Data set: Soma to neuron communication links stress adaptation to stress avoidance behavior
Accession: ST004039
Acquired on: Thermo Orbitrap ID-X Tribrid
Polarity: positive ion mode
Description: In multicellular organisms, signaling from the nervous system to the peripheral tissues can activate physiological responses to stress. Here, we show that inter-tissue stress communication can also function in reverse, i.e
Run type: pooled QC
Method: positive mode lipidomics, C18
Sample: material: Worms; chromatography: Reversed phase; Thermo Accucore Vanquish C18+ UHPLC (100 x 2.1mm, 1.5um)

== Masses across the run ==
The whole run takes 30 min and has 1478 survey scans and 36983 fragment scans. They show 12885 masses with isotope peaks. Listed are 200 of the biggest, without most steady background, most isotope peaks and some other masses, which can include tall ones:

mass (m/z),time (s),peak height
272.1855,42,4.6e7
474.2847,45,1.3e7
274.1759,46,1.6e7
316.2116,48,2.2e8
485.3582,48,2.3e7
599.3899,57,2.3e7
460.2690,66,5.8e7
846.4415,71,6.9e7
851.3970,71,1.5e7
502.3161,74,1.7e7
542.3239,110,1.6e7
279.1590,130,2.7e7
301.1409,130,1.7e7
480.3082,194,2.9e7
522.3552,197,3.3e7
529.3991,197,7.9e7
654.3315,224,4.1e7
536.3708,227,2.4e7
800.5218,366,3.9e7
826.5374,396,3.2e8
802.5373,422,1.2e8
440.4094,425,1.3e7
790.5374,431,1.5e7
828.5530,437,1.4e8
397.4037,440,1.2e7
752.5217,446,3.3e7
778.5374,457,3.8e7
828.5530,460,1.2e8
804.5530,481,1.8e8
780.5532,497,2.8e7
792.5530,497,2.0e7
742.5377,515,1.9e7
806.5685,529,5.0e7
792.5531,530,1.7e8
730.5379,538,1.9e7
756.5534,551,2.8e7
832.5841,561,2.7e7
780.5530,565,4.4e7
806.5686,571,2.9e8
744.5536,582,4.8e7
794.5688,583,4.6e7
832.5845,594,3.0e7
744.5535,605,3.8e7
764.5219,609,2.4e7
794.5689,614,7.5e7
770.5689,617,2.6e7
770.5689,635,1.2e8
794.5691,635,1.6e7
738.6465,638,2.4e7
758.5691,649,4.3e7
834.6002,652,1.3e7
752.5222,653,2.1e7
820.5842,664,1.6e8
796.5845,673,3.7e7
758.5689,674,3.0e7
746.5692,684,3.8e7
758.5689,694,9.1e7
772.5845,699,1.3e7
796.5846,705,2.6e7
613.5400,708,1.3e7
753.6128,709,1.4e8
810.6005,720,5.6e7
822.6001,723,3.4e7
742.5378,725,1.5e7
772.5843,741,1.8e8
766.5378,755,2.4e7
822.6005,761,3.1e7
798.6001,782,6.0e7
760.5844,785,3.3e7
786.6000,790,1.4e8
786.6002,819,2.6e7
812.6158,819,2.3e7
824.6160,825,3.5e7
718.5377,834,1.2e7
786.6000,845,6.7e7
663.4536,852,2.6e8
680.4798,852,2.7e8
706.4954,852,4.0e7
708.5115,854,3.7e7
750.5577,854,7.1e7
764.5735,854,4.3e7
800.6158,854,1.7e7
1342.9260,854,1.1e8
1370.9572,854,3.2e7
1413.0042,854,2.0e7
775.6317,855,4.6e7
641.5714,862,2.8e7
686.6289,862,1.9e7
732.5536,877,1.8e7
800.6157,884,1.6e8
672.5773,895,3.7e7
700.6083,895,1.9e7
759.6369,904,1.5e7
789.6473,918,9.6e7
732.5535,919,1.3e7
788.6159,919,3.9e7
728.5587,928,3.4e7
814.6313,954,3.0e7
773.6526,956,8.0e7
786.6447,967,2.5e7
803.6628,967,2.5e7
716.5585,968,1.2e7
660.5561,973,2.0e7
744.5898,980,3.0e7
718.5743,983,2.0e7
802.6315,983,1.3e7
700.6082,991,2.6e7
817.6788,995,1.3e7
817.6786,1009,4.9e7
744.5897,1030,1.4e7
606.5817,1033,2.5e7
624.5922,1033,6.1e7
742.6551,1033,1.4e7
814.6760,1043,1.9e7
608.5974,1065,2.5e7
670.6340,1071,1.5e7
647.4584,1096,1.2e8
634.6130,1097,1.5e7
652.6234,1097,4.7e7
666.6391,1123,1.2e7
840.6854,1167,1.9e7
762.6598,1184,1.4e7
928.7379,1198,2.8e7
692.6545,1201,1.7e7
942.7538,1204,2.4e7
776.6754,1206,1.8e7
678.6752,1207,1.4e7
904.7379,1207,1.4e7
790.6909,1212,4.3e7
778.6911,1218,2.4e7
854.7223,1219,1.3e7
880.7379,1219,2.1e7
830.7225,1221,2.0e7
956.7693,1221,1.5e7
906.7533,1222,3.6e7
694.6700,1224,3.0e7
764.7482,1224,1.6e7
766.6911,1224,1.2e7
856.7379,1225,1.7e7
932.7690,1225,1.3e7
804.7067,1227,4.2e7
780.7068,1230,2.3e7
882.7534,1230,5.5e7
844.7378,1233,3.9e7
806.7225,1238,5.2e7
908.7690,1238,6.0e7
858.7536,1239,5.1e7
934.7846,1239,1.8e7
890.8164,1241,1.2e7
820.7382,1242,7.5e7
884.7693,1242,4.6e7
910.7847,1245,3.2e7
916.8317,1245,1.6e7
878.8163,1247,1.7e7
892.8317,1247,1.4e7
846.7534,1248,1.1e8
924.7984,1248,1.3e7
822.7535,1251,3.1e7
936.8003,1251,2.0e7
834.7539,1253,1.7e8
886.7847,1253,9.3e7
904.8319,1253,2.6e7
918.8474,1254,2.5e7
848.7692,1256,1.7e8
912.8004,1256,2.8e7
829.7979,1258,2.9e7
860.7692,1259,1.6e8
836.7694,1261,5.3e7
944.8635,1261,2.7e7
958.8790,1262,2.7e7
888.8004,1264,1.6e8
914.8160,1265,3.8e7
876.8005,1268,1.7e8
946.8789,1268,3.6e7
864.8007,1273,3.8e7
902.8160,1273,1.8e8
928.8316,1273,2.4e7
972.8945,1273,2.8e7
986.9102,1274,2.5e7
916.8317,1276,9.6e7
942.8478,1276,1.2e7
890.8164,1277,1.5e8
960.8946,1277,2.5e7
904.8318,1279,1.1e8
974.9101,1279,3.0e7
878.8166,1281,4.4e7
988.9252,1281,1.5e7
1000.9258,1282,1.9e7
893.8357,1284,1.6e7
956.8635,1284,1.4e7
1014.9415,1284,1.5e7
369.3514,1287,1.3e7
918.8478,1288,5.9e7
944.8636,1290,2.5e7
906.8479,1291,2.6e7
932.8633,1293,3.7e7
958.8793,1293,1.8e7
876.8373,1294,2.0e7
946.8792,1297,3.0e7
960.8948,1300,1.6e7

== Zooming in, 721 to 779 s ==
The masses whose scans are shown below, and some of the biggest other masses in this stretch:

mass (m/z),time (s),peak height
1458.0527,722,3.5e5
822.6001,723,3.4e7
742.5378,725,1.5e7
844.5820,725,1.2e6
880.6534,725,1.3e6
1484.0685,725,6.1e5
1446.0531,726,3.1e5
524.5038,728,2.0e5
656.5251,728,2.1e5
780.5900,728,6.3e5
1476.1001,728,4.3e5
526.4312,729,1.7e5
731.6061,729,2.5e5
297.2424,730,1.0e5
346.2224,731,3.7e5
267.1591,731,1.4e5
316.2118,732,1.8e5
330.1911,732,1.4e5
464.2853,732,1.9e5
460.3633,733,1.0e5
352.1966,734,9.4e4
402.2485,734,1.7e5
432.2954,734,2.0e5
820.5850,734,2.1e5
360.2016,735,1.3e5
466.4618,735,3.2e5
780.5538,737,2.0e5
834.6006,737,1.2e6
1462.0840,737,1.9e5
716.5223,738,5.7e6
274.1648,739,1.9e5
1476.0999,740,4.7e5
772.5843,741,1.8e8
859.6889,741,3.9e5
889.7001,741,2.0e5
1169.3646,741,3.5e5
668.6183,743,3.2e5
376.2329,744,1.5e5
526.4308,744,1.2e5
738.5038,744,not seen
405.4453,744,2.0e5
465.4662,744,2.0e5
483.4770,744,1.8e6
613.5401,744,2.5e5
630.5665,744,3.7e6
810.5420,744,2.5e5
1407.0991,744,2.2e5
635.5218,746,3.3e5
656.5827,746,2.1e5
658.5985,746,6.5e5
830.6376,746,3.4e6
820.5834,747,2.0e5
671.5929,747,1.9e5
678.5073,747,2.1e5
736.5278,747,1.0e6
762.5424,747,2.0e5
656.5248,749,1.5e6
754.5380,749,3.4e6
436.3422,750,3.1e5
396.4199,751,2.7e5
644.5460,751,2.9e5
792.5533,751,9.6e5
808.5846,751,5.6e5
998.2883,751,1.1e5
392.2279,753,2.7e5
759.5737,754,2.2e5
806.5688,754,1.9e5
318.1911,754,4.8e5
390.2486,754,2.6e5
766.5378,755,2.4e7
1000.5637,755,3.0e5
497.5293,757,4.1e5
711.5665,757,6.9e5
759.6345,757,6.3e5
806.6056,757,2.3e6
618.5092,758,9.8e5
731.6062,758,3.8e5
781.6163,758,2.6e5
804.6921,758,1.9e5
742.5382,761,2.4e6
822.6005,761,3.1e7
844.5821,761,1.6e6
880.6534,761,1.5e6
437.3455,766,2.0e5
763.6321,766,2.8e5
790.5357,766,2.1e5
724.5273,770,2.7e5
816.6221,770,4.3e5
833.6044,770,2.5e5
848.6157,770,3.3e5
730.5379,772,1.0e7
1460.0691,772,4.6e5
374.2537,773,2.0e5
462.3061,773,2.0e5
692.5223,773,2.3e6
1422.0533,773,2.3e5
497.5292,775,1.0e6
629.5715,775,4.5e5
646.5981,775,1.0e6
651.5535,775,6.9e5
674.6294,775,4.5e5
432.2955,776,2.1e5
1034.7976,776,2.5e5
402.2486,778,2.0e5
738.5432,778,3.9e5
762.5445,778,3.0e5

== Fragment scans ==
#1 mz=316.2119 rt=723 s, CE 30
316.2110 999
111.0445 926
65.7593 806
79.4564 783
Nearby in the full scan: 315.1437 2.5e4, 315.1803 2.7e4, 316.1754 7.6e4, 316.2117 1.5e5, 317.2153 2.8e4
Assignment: The ion is C16H30NO5+. This scan alone may not settle the call.

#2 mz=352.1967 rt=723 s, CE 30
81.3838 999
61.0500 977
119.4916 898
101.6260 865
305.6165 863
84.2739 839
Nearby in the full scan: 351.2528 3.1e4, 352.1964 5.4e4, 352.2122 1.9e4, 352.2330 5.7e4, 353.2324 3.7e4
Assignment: Tentative composition C15H30NO8+. This ion alone may not settle the call. Much of the strong signal is not assigned to this ion. The spectrum may be mixed.

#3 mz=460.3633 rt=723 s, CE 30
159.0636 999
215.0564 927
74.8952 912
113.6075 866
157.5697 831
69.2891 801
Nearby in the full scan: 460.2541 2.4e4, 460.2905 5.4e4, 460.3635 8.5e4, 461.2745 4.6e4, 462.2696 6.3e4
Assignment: The ion is C25H50NO6+. This scan alone may not settle the call. Much of the strong signal is not assigned to this ion.

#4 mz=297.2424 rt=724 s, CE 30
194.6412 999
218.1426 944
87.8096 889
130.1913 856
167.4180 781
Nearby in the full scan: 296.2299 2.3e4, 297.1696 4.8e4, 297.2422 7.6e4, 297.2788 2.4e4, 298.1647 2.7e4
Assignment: Tentative composition C18H33O3+. This scan alone may not settle the call. Much of the strong signal is not assigned to this ion. The spectrum may be mixed.

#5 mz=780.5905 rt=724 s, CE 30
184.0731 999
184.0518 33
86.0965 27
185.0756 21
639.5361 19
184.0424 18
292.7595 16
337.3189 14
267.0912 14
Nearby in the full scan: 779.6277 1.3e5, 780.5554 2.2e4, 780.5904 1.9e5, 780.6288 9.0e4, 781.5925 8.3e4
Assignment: The ion is C45H83NO7P+. Estimated probability 0.99. Likely class: Glycerophospholipids.
Fragment ions:
  184.0731 C5H15NO4P+

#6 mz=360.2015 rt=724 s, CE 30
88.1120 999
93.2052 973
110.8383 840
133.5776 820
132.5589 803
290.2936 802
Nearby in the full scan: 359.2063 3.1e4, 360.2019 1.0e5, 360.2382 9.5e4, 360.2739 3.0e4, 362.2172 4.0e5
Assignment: Tentative composition C17H30NO7+. This ion alone may not settle the call. Much of the strong signal is not assigned to this ion. The spectrum may be mixed.

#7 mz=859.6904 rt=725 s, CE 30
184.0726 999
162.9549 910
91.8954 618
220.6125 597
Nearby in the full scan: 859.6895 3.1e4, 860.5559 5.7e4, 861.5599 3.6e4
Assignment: Tentative composition C48H96N2O8P+. This scan alone may not settle the call.

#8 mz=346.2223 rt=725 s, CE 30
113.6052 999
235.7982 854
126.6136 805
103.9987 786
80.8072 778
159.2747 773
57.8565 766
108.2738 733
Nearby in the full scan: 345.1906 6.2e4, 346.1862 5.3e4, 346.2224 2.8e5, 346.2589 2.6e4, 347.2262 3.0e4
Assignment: Tentative composition C17H32NO6+. This scan alone may not settle the call. Much of the strong signal is not assigned to this ion.

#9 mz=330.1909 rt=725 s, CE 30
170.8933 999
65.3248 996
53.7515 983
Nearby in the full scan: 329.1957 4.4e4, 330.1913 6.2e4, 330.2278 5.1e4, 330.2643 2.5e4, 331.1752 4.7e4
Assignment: Tentative composition C16H28NO6+. This scan alone may not settle the call. Much of the strong signal is not assigned to this ion. The spectrum may be mixed.

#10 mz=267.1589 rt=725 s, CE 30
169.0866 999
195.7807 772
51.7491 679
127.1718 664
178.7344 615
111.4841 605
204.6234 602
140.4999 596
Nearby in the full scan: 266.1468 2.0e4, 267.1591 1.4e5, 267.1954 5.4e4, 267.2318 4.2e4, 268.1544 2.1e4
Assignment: The ion is C15H23O4+. This scan alone may not settle the call. Much of the strong signal is not assigned to this ion.

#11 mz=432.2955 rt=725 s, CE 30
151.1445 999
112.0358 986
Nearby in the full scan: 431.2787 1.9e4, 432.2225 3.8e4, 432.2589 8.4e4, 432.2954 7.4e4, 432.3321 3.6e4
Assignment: Tentative composition C22H42NO7+. This scan alone may not settle the call. Much of the strong signal is not assigned to this ion. The spectrum may be mixed.

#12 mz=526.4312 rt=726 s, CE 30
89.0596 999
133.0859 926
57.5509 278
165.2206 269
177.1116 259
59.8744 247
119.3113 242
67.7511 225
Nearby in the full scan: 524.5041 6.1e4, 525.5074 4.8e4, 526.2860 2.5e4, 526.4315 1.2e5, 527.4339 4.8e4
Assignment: Likely formula C27H56O8 ([M+NH4]+, ion C27H60NO8+). Estimated probability 0.96. Likely class: Organooxygen compounds.
Ranked candidates for C27H56O8 [M+NH4]+:
  0.19 CCCCCCCCCCCCCOCCOCCOCCOCCOCCOCCOCCO
  0.10 CCCCCCCCCCCC(C)OCCOCCOCCOCCOCCOCCOCCO (in silico)
  0.71 other

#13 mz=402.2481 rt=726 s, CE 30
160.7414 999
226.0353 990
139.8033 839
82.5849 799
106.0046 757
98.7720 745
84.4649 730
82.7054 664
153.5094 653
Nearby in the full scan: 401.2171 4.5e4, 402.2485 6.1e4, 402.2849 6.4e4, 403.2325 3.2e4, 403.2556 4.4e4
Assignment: Tentative composition C20H36NO7+. This ion alone may not settle the call. Much of the strong signal is not assigned to this ion. The spectrum may be mixed.

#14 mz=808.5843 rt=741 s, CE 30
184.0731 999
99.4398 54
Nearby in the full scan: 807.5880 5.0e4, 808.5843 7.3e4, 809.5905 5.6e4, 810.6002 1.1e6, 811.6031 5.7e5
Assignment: The ion is C46H83NO8P+. Estimated probability 0.96. Likely class: Glycerophospholipids. This scan alone may not settle the call.
Fragment ions:
  184.0731 C5H15NO4P+

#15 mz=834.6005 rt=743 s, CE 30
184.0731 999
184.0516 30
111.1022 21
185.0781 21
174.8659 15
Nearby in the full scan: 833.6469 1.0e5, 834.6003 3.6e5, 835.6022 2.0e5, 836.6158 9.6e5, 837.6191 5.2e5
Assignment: PC 40:6, C48H84NO8P, [M+H]+; phosphatidylcholine by its class-specific fragments.
Fragment ions:
  184.0731 C5H15NO4P+

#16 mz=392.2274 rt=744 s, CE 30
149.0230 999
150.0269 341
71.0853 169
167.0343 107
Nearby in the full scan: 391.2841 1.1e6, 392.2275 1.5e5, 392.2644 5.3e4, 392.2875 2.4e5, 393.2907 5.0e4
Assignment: [M+NH4]+ of C18H30O8; a weak lead is CCC=CCC1C(CC(=O)O)CCC1OC1OC(CO)C(O)C(O)C1O or something close to it. This spectrum alone may not be enough to confirm it. Estimated probability 0.51. The spectrum may be mixed.
Fragment ions:
  167.0343 C8H7O4+
  149.0230 C8H5O3+
  71.0853 C5H11+
Ranked candidates for C18H30O8 [M+NH4]+:
  0.27 CCC=CCC1C(CC(=O)O)CCC1OC1OC(CO)C(O)C(O)C1O
  0.04 CCC=CCC1CCC(OC2OC(CO)C(O)C(O)C2O)C1CC(=O)O
  0.69 other

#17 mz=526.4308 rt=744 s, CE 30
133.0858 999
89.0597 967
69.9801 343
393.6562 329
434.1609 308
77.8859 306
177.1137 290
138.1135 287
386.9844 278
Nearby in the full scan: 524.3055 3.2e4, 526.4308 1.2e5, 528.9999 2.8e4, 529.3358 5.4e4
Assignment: Tentative composition C27H60NO8+. Estimated probability 0.55.

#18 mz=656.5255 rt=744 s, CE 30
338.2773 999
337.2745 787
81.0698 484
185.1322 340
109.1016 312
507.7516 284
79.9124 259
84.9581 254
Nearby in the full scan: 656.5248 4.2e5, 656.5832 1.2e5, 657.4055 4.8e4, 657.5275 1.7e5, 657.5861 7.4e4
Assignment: The ion is C41H70NO5+.

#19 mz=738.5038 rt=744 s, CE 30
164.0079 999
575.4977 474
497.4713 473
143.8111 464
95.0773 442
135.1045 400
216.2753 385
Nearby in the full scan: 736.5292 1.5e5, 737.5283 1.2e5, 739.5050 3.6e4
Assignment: Tentative composition C39H74NNaO8P+. Estimated probability 0.55.
Fragment ions:
  497.4713 C35H61O+
  164.0079 C2H8NNaO4P+
  135.1045 C9H13N+•

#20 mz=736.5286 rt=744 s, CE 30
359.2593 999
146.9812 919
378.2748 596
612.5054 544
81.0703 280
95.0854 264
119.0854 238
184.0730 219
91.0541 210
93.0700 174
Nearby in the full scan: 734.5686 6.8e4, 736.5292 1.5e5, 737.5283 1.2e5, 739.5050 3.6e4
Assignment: Tentative composition C42H75NO7P+. Estimated probability 0.73.
Fragment ions:
  378.2748 C23H38O4+•
  359.2593 C26H33N+•
  184.0730 C5H15NO4P+
  119.0854 C9H11+
  95.0854 C7H11+
  93.0700 C7H9+
  91.0541 C7H7+
  81.0703 C6H9+

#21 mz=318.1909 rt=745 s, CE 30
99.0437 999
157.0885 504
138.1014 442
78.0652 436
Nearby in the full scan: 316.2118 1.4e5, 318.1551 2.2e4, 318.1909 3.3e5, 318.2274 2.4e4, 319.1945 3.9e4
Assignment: Tentative composition C15H28NO6+. This scan alone may not settle the call. Estimated probability 0.81.
Fragment ions:
  157.0885 C11H11N+•
  99.0437 C5H7O2+

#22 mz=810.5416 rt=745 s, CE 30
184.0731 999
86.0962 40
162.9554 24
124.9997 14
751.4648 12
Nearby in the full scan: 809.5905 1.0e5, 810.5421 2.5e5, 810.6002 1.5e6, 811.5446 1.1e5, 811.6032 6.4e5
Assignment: Tentative composition C43H82KNO8P+. The spectrum may be mixed.

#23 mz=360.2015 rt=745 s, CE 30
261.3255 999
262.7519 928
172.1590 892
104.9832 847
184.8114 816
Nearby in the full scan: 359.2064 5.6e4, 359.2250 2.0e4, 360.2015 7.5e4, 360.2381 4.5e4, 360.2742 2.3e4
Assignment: Tentative composition C17H30NO7+. This ion alone may not settle the call. Much of the strong signal is not assigned to this ion.

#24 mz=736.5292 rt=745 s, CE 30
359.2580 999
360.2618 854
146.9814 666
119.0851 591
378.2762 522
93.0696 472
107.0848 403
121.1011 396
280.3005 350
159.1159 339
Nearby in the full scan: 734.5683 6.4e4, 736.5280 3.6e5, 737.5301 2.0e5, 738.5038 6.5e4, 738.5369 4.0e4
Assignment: Tentative composition C42H75NO7P+. This scan alone may not settle the call. Estimated probability 0.72.
Fragment ions:
  378.2762 C19H41NO4P+
  359.2580 C23H35O3+
  159.1159 C12H15+
  121.1011 C9H13+
  119.0851 C9H11+
  107.0848 C8H11+
  93.0696 C7H9+

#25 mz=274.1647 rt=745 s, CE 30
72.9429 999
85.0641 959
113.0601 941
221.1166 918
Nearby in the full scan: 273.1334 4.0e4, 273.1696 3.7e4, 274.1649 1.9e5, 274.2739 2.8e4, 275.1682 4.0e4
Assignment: Likely formula C13H20O5 ([M+NH4]+, ion C13H24NO5+). This scan alone may not settle the call. Estimated probability 0.91.
Fragment ions:
  221.1166 C13H17O3+ loss of 2 H2O + NH3
  113.0601 C6H9O2+
  85.0641 C5H9O+

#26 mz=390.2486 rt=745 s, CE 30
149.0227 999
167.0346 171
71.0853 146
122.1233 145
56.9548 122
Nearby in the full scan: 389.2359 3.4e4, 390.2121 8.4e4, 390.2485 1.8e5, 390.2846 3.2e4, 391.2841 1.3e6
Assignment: Tentative composition C19H36NO7+. This ion alone may not settle the call. Estimated probability 0.63.
Fragment ions:
  149.0227 C8H5O3+
  71.0853 C5H11+

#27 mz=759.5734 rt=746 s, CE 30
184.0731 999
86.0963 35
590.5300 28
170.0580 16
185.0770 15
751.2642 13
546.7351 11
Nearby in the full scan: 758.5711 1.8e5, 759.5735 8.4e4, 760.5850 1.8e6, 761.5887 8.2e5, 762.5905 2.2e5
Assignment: Tentative composition C42H81NO8P+.

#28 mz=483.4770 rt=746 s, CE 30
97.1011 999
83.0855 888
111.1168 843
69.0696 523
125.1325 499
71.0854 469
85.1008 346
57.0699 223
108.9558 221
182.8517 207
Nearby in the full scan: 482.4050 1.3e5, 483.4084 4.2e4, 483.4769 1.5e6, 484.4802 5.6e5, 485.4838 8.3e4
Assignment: Likely formula C31H62O3 ([M+H]+, ion C31H63O3+). Estimated probability 0.84. Likely class: Fatty Acyls.
Fragment ions:
  125.1325 C9H17+
  111.1168 C8H15+
  97.1011 C7H13+
  85.1008 C6H13+
  83.0855 C6H11+
  71.0854 C5H11+
  69.0696 C5H9+
  57.0699 C4H9+
Ranked candidates for C31H62O3 [M+H]+:
  0.14 CC(=O)OCCCCCCCCCCCCCCCCCCCCCCCCCCCCCO (in silico)
  0.04 3-hydroxy-2,4-dimethylheptacosyl acetate, CCCCCCCCCCCCCCCCCCCCCCCC(C)C(O)C(C)COC(C)=O
  0.82 other

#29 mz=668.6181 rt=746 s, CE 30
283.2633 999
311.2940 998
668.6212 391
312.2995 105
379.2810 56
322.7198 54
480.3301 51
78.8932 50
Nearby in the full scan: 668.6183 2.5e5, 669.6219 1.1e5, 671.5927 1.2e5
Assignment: Tentative composition C41H82NO5+.
Fragment ions:
  668.6212 C41H82NO5+ precursor
  311.2940 C20H39O2+
  283.2633 C18H35O2+

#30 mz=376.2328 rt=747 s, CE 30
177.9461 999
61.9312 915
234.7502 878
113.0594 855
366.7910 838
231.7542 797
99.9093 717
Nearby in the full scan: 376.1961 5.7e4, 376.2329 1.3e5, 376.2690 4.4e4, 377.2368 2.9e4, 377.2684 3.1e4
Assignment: Tentative composition C18H34NO7+. This scan alone may not settle the call. Much of the strong signal is not assigned to this ion.

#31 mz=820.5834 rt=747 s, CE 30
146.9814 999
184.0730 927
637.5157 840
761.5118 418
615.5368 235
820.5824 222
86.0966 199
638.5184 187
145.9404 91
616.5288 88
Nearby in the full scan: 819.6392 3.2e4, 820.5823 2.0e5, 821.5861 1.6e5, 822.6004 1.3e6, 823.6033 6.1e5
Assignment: The ion is C47H83NO8P+. Estimated probability 0.92. Likely class: Glycerophospholipids. This scan alone may not settle the call.
Fragment ions:
  820.5824 C47H83NO8P+ precursor
  761.5118 C44H74O8P+ loss of C3H9N
  637.5157 C35H74O7P+
  616.5288 C39H70NO4+
  615.5368 C43H69NO+•
  184.0730 C5H15NO4P+
  86.0966 C5H12N+

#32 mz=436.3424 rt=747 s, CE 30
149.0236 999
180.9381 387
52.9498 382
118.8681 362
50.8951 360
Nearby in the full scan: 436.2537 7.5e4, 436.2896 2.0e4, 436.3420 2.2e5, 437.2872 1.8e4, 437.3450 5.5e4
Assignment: The ion is C26H46NO4+. This scan alone may not settle the call. Much of the strong signal is not assigned to this ion.

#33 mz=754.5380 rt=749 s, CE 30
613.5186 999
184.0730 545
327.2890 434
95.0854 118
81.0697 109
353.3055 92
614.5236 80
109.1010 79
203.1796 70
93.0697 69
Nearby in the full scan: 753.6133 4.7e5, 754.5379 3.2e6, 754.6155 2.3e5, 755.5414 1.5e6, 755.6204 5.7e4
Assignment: The ion is C42H77NO8P+. Estimated probability 1.00. Likely class: Glycerophospholipids.
Fragment ions:
  613.5186 C40H69O4+
  327.2890 C20H39O3+
  203.1796 C15H23+
  184.0730 C5H15NO4P+
  109.1010 C8H13+
  95.0854 C7H11+
  93.0697 C7H9+
  81.0697 C6H9+

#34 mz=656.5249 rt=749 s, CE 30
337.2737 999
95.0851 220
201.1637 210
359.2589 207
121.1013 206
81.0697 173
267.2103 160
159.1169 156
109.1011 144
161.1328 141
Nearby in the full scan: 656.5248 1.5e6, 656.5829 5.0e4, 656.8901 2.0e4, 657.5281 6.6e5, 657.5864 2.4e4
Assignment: Tentative: DG 18:2_20:5 (C41H66O5, [M+NH4]+). Class: diacylglycerol.
Fragment ions:
  337.2737 C21H37O3+
  267.2103 C20H27+
  201.1637 C15H21+
  161.1328 C12H17+
  159.1169 C12H15+
  121.1013 C9H13+
  109.1011 C8H13+
  95.0851 C7H11+

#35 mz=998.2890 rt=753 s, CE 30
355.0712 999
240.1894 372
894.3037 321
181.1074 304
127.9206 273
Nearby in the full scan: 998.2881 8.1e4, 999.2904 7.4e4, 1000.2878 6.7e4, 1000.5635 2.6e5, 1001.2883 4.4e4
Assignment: Likely siloxane background ion. This scan alone may not settle the call. Estimated probability 0.93.

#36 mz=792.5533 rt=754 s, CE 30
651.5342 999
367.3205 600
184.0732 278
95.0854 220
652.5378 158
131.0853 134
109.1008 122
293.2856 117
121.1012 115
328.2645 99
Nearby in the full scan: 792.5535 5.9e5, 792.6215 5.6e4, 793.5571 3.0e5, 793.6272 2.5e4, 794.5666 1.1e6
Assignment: The ion is C45H79NO8P+. Estimated probability 1.00. Likely class: Glycerophospholipids.
Fragment ions:
  651.5342 C43H71O4+
  367.3205 C23H43O3+
  184.0732 C5H15NO4P+
  131.0853 C10H11+
  121.1012 C9H13+
  109.1008 C8H13+
  95.0854 C7H11+

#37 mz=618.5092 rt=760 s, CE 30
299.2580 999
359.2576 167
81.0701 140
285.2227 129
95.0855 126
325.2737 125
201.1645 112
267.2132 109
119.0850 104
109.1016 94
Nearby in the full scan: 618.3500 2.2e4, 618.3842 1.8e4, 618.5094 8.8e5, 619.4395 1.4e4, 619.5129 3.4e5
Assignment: Tentative composition C38H68NO5+.
Fragment ions:
  359.2576 C23H35O3+
  325.2737 C20H37O3+
  299.2580 C18H35O3+
  119.0850 C9H11+
  109.1016 C8H13+
  95.0855 C7H11+
  81.0701 C6H9+

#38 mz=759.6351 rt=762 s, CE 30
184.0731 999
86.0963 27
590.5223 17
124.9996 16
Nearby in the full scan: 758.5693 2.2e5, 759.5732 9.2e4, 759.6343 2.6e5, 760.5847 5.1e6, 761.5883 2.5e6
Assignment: Likely formula C43H87N2O6P ([M+H]+, ion C43H88N2O6P+). Estimated probability 0.99. Likely class: Sphingolipids.
Fragment ions:
  184.0731 C5H15NO4P+

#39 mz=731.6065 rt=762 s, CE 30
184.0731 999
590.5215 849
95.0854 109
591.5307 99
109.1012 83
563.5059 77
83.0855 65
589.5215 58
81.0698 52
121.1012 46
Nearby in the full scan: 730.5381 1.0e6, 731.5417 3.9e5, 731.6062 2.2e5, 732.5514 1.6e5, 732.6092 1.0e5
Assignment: The ion is C41H84N2O6P+. Estimated probability 1.00. Likely class: Sphingolipids.
Fragment ions:
  184.0731 C5H15NO4P+
  121.1012 C9H13+
  109.1012 C8H13+
  95.0854 C7H11+
  83.0855 C6H11+
  81.0698 C6H9+

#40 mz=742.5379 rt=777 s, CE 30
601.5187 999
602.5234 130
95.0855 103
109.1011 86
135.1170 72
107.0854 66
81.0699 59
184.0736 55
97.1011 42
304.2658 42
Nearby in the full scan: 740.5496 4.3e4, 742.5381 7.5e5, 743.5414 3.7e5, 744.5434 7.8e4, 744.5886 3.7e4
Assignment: The ion is C41H77NO8P+. Estimated probability 1.00. Likely class: Glycerophospholipids.
Fragment ions:
  601.5187 C39H69O4+
  184.0736 C5H15NO4P+
  135.1170 C10H15+
  109.1011 C8H13+
  107.0854 C8H11+
  97.1011 C7H13+
  95.0855 C7H11+
  81.0699 C6H9+

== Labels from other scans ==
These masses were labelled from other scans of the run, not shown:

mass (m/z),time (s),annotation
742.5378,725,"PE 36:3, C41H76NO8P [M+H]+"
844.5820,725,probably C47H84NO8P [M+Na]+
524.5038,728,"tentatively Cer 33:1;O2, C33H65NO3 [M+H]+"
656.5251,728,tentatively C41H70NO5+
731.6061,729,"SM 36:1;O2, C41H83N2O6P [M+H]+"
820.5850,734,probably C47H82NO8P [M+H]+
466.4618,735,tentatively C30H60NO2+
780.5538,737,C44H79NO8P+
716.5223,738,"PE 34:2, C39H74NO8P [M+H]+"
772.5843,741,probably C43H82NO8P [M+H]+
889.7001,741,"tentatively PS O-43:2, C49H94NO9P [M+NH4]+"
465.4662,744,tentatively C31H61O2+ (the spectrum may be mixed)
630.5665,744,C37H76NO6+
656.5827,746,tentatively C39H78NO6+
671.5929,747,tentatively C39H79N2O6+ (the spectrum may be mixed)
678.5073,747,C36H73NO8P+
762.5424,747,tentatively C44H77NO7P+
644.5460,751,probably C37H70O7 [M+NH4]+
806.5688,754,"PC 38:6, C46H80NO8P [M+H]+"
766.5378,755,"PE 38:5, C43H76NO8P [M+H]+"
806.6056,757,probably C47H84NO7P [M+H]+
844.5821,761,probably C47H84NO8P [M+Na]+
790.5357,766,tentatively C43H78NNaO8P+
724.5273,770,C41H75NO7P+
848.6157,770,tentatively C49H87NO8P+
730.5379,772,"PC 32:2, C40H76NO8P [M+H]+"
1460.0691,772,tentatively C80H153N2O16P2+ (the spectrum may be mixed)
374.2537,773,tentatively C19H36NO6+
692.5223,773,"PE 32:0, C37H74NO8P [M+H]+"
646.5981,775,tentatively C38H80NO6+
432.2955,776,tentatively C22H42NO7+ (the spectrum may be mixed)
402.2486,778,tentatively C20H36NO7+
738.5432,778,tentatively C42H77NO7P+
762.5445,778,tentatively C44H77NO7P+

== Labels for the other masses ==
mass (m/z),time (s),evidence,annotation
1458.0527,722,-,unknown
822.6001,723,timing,probably [M+H]+ of the molecule that gives 844.5820 (C47H84NO8P)
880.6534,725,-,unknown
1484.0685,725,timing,probably [2M+H]+ of the molecule that gives 742.5378 (PE 36:3)
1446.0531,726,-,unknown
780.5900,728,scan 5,C45H83NO7P+
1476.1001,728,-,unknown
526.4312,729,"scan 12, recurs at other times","probably C27H56O8 [M+NH4]+ (perhaps background, or a peak's tail)"
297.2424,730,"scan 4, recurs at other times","tentatively C18H33O3+ (the spectrum may be mixed) (perhaps background, or a peak's tail)"
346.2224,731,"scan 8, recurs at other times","tentatively C17H32NO6+ (the spectrum may be mixed) (perhaps background, or a peak's tail)"
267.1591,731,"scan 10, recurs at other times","probably C15H23O4+ (the spectrum may be mixed) (perhaps background, or a peak's tail)"
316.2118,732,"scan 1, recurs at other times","probably C16H30NO5+ (perhaps background, or a peak's tail)"
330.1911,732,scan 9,tentatively C16H28NO6+ (the spectrum may be mixed)
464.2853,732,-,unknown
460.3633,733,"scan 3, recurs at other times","probably C25H50NO6+ (the spectrum may be mixed) (perhaps background, or a peak's tail)"
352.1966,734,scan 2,tentatively C15H30NO8+ (the spectrum may be mixed)
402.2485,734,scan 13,tentatively C20H36NO7+ (the spectrum may be mixed)
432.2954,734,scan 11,tentatively C22H42NO7+ (the spectrum may be mixed)
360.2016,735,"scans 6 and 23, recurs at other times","tentatively C17H30NO7+ (the spectrum may be mixed) (perhaps background, or a peak's tail)"
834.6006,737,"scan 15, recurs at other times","PC 40:6, C48H84NO8P [M+H]+ (perhaps background, or a peak's tail)"
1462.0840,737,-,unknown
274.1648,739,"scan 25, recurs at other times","probably C13H20O5 [M+NH4]+ (perhaps background, or a peak's tail)"
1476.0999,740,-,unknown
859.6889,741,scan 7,tentatively C48H96N2O8P+
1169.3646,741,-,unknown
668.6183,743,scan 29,tentatively C41H82NO5+
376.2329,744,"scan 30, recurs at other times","tentatively C18H34NO7+ (the spectrum may be mixed) (perhaps background, or a peak's tail)"
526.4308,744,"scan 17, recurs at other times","tentatively C27H60NO8+ (perhaps background, or a peak's tail)"
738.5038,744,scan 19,"tentatively C39H74NNaO8P+ (not in the survey scan, so doubtful)"
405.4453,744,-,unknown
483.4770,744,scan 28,probably C31H62O3 [M+H]+
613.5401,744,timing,probably [M+H]+ of the molecule that gives 630.5665 (C37H72O6)
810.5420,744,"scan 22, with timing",probably [M+K]+ of the molecule that gives 772.5843 (C43H82NO8P)
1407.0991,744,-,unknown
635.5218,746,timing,probably [M+Na]+ of the molecule that gives 630.5665 (C37H72O6)
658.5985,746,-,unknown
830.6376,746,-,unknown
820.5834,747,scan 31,probably C47H83NO8P+
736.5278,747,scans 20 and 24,tentatively C42H75NO7P+
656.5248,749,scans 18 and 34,"tentatively DG 18:2_20:5 or an isomer, C41H66O5 [M+NH4]+"
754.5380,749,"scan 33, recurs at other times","C42H77NO8P+ (perhaps background, or a peak's tail)"
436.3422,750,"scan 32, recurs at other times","probably C26H46NO4+ (the spectrum may be mixed) (perhaps background, or a peak's tail)"
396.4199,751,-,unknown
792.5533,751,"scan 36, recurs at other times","C45H79NO8P+ (perhaps background, or a peak's tail)"
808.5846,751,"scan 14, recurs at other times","probably C46H83NO8P+ (perhaps background, or a peak's tail)"
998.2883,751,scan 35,probably a siloxane background ion
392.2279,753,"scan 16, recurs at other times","tentatively CCC=CCC1C(CC(=O)O)CCC1OC1OC(CO)C(O)C(O)C1O or an isomer, C18H30O8 [M+NH4]+ (the spectrum may be mixed) (perhaps background, or a peak's tail)"
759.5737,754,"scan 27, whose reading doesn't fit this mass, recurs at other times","unknown (perhaps background, or a peak's tail)"
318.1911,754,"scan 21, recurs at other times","tentatively C15H28NO6+ (perhaps background, or a peak's tail)"
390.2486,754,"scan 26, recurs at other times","tentatively C19H36NO7+ (perhaps background, or a peak's tail)"
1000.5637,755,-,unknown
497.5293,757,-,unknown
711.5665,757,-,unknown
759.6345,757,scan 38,probably C43H87N2O6P [M+H]+
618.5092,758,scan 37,tentatively C38H68NO5+
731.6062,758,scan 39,C41H84N2O6P+
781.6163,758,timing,probably [M+Na]+ of the molecule that gives 759.6345 (C43H87N2O6P)
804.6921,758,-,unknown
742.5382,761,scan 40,C41H77NO8P+
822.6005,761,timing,probably [M+H]+ of the molecule that gives 844.5821 (C47H84NO8P)
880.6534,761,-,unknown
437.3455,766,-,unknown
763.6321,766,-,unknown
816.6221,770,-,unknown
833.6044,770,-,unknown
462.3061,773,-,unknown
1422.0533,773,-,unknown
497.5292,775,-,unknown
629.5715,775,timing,probably [M+H]+ of the molecule that gives 646.5981 (tentatively C38H76O6)
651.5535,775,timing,probably [M+Na]+ of the molecule that gives 646.5981 (tentatively C38H76O6)
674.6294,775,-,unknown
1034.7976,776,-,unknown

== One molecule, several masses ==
- At 725 s, 2 masses probably come from one molecule, PE 36:3 (C41H76NO8P): 742.5378 [M+H]+ and 1484.0685 [2M+H]+.
- At 725 s, 2 masses probably come from one molecule, C47H84NO8P: 844.5820 [M+Na]+ and 822.6001 [M+H]+.
- At 741 s, 2 masses probably come from one molecule, C43H82NO8P: 772.5843 [M+H]+ and 810.5420 [M+K]+.
- At 744 s, 3 masses probably come from one molecule, C37H72O6: 630.5665 [M+NH4]+, 613.5401 [M+H]+ and 635.5218 [M+Na]+.
- At 757 s, 2 masses probably come from one molecule, C43H87N2O6P: 759.6345 [M+H]+ and 781.6163 [M+Na]+.
- At 761 s, 2 masses probably come from one molecule, C47H84NO8P: 844.5821 [M+Na]+ and 822.6005 [M+H]+.
- At 775 s, 3 masses probably come from one molecule, C38H76O6: 646.5981 [M+NH4]+, 629.5715 [M+H]+ and 651.5535 [M+Na]+.